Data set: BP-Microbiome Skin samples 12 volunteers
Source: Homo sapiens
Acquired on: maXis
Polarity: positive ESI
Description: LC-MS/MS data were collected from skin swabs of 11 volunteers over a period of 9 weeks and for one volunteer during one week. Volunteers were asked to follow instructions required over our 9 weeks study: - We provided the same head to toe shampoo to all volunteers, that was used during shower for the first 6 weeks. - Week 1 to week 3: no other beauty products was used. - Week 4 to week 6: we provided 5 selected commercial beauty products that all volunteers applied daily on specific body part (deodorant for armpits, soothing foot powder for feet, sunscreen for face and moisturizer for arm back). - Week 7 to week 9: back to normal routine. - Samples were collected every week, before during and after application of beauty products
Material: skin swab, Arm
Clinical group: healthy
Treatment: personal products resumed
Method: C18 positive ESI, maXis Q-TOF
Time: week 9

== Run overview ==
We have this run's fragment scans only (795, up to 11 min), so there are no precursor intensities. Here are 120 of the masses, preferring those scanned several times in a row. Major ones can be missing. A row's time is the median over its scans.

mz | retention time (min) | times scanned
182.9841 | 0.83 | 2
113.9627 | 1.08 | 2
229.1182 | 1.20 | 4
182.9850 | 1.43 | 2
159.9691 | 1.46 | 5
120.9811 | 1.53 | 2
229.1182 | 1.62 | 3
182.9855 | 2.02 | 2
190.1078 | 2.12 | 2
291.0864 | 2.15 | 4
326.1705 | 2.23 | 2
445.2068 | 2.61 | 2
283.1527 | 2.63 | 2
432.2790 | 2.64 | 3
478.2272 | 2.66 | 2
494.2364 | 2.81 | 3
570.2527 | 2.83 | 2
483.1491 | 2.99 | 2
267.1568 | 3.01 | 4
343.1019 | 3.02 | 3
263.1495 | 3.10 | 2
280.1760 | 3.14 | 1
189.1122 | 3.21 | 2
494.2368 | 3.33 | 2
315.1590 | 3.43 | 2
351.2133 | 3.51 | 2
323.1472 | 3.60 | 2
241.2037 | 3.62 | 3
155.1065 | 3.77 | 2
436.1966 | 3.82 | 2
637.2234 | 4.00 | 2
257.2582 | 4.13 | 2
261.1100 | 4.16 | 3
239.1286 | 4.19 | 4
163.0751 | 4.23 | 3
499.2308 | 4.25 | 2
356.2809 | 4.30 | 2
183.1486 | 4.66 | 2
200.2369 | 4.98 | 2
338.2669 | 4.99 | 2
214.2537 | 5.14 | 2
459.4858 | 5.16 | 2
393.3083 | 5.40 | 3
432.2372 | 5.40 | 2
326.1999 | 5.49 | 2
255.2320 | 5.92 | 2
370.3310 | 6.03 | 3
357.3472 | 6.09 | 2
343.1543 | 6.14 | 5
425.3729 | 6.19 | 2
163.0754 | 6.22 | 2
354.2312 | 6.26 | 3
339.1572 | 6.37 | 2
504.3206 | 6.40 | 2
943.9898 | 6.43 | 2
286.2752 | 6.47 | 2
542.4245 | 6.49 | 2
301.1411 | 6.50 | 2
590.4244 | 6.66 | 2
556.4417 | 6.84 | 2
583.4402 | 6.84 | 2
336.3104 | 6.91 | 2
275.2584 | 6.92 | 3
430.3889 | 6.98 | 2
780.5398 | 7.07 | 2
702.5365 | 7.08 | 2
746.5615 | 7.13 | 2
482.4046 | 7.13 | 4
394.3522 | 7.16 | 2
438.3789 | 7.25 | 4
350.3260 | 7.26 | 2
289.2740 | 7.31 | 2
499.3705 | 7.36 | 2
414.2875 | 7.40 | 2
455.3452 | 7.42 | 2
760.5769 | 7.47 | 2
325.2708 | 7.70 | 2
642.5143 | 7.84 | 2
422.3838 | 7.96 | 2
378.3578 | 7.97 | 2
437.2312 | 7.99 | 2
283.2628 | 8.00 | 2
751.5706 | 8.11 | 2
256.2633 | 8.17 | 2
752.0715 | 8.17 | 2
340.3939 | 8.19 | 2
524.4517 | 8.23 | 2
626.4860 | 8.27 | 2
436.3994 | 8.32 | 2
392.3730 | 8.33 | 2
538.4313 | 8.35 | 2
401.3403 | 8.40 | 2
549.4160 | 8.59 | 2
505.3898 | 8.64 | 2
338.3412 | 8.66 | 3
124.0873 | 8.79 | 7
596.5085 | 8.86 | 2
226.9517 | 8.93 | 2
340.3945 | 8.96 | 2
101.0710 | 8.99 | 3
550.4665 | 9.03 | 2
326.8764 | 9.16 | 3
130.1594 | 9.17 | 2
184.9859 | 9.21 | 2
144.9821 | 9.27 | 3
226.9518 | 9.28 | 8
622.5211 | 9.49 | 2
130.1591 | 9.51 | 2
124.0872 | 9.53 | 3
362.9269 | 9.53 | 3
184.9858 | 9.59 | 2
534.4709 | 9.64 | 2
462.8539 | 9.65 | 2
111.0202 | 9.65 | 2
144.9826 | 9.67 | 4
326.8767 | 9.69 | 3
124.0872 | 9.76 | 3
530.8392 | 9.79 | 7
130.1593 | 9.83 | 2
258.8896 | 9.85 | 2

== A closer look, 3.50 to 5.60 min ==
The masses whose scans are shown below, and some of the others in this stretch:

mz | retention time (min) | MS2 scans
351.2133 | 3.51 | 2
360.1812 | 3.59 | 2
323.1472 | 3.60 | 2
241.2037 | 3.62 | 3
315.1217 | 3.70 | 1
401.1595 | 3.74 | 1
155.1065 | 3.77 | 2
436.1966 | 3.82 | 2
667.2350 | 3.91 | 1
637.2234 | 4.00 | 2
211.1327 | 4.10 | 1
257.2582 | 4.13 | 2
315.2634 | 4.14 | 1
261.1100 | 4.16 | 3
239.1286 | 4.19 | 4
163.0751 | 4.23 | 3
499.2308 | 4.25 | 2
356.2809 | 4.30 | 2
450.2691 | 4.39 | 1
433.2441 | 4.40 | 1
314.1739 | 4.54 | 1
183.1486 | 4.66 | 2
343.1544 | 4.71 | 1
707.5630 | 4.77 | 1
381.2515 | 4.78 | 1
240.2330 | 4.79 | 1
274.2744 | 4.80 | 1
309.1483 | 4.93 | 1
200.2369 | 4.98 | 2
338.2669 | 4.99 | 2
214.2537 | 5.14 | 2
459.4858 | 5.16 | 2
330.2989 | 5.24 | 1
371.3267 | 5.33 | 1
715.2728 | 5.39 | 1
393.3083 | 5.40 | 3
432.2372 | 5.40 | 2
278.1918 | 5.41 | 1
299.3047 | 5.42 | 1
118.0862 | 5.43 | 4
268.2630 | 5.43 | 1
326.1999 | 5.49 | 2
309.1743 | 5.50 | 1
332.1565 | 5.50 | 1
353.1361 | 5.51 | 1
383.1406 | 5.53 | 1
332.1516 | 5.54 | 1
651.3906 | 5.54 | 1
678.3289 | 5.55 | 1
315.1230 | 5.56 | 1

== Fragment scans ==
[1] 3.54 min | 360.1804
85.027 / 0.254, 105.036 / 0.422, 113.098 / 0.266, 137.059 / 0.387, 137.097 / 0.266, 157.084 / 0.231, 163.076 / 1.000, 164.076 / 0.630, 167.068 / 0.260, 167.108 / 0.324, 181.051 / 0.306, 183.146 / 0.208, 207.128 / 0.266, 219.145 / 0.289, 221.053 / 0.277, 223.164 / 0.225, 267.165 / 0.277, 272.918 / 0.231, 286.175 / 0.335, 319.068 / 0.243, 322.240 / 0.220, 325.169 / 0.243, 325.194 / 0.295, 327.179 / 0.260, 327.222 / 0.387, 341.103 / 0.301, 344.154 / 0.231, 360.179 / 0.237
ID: Ion formula probably C20H26NO5+. This ion alone may not settle the call. Some main peaks are unassigned, so the spectrum may be mixed.

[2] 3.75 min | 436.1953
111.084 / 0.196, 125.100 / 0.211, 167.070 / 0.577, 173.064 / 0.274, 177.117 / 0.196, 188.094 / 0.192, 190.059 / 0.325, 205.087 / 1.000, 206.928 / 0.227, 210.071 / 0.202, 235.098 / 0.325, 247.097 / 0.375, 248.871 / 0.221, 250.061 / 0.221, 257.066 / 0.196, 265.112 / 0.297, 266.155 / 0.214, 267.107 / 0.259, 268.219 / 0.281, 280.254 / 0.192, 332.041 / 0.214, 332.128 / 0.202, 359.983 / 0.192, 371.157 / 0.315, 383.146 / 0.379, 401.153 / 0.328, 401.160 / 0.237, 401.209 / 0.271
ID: Ion formula probably C22H30NO8+. (p = 0.85).
Fragment ions: 401.160 = C22H25O7+ (loss of H2O + NH3); 383.146 = C22H23O6+ (loss of 2 H2O + NH3); 332.128 = C21H18NO3+; 267.107 = C10H19O8+; 266.155 = C18H20NO+; 257.066 = C11H13O7+; 247.097 = C14H15O4+; 235.098 = C13H15O4+; 205.087 = C12H13O3+; 167.070 = C9H11O3+

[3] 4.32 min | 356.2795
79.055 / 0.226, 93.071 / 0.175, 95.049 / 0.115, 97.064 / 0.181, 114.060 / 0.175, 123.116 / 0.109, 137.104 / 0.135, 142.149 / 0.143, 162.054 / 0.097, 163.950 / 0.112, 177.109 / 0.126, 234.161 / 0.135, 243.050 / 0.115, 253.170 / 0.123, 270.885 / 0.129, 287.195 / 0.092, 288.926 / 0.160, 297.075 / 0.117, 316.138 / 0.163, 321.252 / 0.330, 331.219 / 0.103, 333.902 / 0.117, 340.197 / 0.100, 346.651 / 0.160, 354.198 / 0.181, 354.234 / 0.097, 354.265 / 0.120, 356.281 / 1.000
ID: Ion formula probably C20H38NO4+. Some main peaks are unassigned, so the spectrum may be mixed.

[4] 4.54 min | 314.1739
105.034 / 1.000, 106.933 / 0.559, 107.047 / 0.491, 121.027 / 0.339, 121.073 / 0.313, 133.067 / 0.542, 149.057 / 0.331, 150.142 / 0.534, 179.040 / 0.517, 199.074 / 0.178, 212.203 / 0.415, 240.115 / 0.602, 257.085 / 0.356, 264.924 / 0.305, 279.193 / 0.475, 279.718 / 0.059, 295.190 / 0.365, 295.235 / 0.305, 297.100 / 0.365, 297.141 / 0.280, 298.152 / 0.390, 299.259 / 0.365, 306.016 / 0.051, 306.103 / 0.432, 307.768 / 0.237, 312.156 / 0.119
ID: Composition C19H24NO3+; not identified further. A better scan would help confirm this. Some main peaks are unassigned, so the spectrum may be mixed.

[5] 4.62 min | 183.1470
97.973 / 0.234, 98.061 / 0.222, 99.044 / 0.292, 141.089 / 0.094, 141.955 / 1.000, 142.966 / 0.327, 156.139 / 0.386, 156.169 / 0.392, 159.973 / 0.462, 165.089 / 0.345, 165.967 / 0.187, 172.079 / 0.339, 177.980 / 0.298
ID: Not annotated.

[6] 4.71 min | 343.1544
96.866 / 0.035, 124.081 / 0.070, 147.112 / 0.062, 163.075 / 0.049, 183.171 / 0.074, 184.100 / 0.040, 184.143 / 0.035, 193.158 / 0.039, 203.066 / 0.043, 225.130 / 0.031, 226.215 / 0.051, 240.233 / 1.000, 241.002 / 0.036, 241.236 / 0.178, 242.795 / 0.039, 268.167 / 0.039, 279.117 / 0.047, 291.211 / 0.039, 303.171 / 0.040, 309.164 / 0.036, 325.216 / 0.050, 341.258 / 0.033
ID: Ion formula probably C20H23O5+. A better scan would help confirm this. Some main peaks are unassigned, so the spectrum may be mixed.

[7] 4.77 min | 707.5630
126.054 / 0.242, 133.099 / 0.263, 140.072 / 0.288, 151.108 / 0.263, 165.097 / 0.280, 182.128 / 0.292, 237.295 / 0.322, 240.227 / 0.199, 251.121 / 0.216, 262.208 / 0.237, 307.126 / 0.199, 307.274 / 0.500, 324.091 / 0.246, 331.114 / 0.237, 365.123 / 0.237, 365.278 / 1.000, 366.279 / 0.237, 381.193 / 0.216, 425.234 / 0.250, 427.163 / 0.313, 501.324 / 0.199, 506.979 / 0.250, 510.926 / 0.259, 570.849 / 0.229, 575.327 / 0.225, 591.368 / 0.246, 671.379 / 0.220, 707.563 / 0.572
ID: Composition C38H76N4NaO6+; not identified further. A better scan would help confirm this.

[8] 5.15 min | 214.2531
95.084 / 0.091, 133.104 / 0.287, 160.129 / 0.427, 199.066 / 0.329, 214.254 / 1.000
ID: Ion formula probably C14H32N+. A better scan would help confirm this.

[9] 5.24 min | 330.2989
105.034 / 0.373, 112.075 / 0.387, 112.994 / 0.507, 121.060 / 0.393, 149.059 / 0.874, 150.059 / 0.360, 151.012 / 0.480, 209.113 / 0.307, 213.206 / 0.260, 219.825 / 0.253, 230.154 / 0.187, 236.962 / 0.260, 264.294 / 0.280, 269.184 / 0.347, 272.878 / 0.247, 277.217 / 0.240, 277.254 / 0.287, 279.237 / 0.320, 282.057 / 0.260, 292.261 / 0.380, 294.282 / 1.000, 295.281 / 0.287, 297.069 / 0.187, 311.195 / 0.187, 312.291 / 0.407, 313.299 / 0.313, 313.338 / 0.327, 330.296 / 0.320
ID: Ion formula probably C19H40NO3+. A better scan would help confirm this. Some main peaks are unassigned, so the spectrum may be mixed.

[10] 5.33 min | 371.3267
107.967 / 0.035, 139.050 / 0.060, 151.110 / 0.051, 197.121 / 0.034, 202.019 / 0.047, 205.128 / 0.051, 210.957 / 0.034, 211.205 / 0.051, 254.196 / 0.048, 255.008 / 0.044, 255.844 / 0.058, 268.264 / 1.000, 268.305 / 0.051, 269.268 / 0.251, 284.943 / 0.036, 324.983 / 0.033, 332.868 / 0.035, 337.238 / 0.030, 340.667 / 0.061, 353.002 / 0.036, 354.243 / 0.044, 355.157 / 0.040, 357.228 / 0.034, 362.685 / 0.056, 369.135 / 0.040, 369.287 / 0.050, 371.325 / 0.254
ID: Ion formula probably C21H43N2O3+. A better scan would help confirm this. (p = 0.82).
Fragment ions: 371.325 = precursor; 268.264 = C17H34NO+; 211.205 = C14H27O+; 151.110 = C10H15O+

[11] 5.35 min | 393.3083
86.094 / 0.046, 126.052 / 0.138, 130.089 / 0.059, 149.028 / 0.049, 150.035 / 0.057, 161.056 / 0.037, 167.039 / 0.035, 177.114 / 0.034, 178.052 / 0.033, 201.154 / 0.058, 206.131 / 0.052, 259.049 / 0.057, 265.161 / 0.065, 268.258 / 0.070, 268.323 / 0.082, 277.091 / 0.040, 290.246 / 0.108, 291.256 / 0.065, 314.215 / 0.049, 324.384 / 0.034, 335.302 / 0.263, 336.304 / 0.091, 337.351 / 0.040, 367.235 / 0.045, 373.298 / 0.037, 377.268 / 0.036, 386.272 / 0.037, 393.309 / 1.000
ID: Ion formula probably C21H42N2NaO3+. This ion alone may not settle the call.

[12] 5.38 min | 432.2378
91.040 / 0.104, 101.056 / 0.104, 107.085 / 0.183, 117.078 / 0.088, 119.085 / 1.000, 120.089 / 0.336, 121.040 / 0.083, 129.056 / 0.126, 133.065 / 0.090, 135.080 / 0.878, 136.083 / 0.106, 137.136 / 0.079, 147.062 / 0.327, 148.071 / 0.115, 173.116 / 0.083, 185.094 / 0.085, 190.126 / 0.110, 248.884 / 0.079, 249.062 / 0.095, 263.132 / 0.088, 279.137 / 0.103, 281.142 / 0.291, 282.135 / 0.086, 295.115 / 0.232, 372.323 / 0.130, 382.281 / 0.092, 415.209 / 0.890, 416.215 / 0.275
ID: Composition C24H34NO6+; not identified further. A better scan would help confirm this. (p = 0.93).
Fragment ions: 415.209 = C24H31O6+ (loss of NH3); 295.115 = C15H19O6+; 282.135 = C14H20NO5+; 173.116 = C9H17O3+; 135.080 = C9H11O+; 133.065 = C9H9O+; 129.056 = C6H9O3+; 119.085 = C9H11+; 107.085 = C8H11+; 91.040 = C3H7O3+

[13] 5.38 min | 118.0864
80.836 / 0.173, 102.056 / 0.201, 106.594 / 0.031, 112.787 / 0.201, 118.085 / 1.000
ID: Composition C5H12NO2+; not identified further. A better scan would help confirm this.

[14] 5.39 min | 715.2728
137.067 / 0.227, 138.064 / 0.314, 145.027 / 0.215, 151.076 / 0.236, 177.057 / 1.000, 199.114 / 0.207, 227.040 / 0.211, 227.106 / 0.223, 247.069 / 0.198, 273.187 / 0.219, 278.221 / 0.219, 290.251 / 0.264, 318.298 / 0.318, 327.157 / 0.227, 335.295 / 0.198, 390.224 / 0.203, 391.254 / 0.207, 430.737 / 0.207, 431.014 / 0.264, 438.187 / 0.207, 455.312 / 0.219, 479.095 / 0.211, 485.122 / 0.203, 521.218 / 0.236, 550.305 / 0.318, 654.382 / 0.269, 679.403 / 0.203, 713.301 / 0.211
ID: Composition C40H43O12+; not identified further. A better scan would help confirm this. Some main peaks are unassigned, so the spectrum may be mixed.

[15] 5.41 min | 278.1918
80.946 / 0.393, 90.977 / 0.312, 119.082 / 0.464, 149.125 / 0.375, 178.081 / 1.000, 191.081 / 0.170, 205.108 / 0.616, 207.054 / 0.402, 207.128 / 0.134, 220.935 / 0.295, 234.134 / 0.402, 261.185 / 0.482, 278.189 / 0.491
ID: Composition C20H24N+; not identified further. A better scan would help confirm this. Some main peaks are unassigned, so the spectrum may be mixed.

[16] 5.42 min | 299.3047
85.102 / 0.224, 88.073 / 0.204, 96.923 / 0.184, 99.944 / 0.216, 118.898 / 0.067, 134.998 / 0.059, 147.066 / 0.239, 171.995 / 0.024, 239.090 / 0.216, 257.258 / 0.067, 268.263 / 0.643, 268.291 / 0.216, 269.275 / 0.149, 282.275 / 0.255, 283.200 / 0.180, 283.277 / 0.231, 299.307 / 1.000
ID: Ion formula probably C18H39N2O+. A better scan would help confirm this.

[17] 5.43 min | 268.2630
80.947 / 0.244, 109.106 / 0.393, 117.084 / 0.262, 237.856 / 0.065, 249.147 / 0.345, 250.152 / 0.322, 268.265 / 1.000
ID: Ion formula probably C17H34NO+. A better scan would help confirm this.

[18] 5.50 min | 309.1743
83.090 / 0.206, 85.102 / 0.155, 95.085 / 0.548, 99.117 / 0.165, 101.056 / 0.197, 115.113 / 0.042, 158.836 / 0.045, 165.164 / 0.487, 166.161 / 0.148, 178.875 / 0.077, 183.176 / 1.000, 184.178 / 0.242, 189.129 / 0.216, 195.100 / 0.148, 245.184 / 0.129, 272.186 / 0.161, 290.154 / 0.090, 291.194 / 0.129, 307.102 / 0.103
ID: Composition C14H29O5S+; not identified further. A better scan would help confirm this.

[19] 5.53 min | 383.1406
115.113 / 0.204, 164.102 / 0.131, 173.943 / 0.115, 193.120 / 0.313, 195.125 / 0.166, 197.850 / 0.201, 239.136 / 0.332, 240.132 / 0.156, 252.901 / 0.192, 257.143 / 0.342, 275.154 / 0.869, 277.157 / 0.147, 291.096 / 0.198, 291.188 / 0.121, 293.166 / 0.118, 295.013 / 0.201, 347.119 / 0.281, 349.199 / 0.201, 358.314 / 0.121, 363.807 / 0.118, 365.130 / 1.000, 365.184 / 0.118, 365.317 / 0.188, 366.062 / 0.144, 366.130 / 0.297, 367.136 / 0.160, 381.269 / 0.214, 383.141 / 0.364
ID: Precursor loses H2O to 365.130, 2 H2O to 347.119. Small ions: 115.113 C7H15O+.

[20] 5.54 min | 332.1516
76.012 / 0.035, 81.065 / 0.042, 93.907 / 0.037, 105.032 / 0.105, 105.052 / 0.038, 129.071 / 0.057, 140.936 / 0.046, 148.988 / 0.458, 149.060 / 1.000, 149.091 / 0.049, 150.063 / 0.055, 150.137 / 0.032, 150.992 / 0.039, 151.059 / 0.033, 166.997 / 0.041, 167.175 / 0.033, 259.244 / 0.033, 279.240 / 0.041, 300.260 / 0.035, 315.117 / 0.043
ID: Ion formula probably C18H22NO5+. A better scan would help confirm this. (p = 0.80).
Fragment ions: 149.060 = C9H9O2+; 129.071 = C10H9+; 105.032 = C7H5O+

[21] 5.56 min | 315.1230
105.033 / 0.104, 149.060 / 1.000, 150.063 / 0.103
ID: Likely Diethylene glycol dibenzoate, O=C(OCCOCCOC(=O)c1ccccc1)c1ccccc1 (C18H18O5, [M+H]+). A better scan would help confirm this. (p = 0.87).
Chance of each structure for C18H18O5 [M+H]+: Diethylene glycol dibenzoate, O=C(OCCOCCOC(=O)c1ccccc1)c1ccccc1 0.87; none of these 0.13
Fragment ions: 149.060 = C9H9O2+; 105.033 = C7H5O+ benzoyl

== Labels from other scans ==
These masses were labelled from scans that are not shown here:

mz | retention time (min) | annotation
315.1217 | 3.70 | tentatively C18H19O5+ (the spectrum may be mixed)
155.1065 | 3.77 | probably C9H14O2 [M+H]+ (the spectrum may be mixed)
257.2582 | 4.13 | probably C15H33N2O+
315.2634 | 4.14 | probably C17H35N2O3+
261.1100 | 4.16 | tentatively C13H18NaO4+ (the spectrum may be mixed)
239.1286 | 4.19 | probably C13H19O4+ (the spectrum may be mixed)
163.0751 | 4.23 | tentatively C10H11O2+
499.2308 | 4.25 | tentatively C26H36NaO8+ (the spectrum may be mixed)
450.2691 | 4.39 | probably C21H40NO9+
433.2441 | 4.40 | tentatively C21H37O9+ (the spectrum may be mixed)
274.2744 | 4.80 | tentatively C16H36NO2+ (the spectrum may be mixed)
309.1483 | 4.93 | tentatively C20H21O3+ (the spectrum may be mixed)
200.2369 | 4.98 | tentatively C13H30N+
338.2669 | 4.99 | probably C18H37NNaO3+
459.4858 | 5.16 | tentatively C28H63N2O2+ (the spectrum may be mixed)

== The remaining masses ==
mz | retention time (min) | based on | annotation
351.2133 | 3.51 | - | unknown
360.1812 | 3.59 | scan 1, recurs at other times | tentatively C20H26NO5+ (the spectrum may be mixed) (perhaps background, or a peak's tail)
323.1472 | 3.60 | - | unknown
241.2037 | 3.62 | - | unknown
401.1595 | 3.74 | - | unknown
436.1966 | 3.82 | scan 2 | tentatively C22H30NO8+
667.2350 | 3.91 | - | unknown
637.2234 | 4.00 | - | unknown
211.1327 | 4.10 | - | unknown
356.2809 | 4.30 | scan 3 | tentatively C20H38NO4+ (the spectrum may be mixed)
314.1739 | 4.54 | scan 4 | probably C19H24NO3+ (the spectrum may be mixed)
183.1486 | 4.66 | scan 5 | unknown
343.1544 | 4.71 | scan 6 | tentatively C20H23O5+ (the spectrum may be mixed)
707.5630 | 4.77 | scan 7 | probably C38H76N4NaO6+
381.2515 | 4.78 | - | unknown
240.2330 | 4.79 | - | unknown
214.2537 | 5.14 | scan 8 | tentatively C14H32N+
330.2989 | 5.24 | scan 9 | tentatively C19H40NO3+ (the spectrum may be mixed)
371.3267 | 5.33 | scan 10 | tentatively C21H43N2O3+
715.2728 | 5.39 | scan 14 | probably C40H43O12+ (the spectrum may be mixed)
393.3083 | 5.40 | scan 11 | tentatively C21H42N2NaO3+
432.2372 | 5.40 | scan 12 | probably C24H34NO6+
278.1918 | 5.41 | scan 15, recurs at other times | probably C20H24N+ (the spectrum may be mixed) (perhaps background, or a peak's tail)
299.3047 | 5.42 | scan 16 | tentatively C18H39N2O+
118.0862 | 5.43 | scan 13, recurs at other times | probably C5H12NO2+ (perhaps background, or a peak's tail)
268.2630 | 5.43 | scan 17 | tentatively C17H34NO+
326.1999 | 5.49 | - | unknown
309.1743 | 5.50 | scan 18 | probably C14H29O5S+
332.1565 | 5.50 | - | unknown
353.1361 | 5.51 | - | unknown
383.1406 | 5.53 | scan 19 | unknown
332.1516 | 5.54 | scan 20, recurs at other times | tentatively C18H22NO5+ (perhaps background, or a peak's tail)
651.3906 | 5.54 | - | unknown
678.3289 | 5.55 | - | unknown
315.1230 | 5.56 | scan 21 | likely Diethylene glycol dibenzoate, C18H18O5 [M+H]+, usually a lab contaminant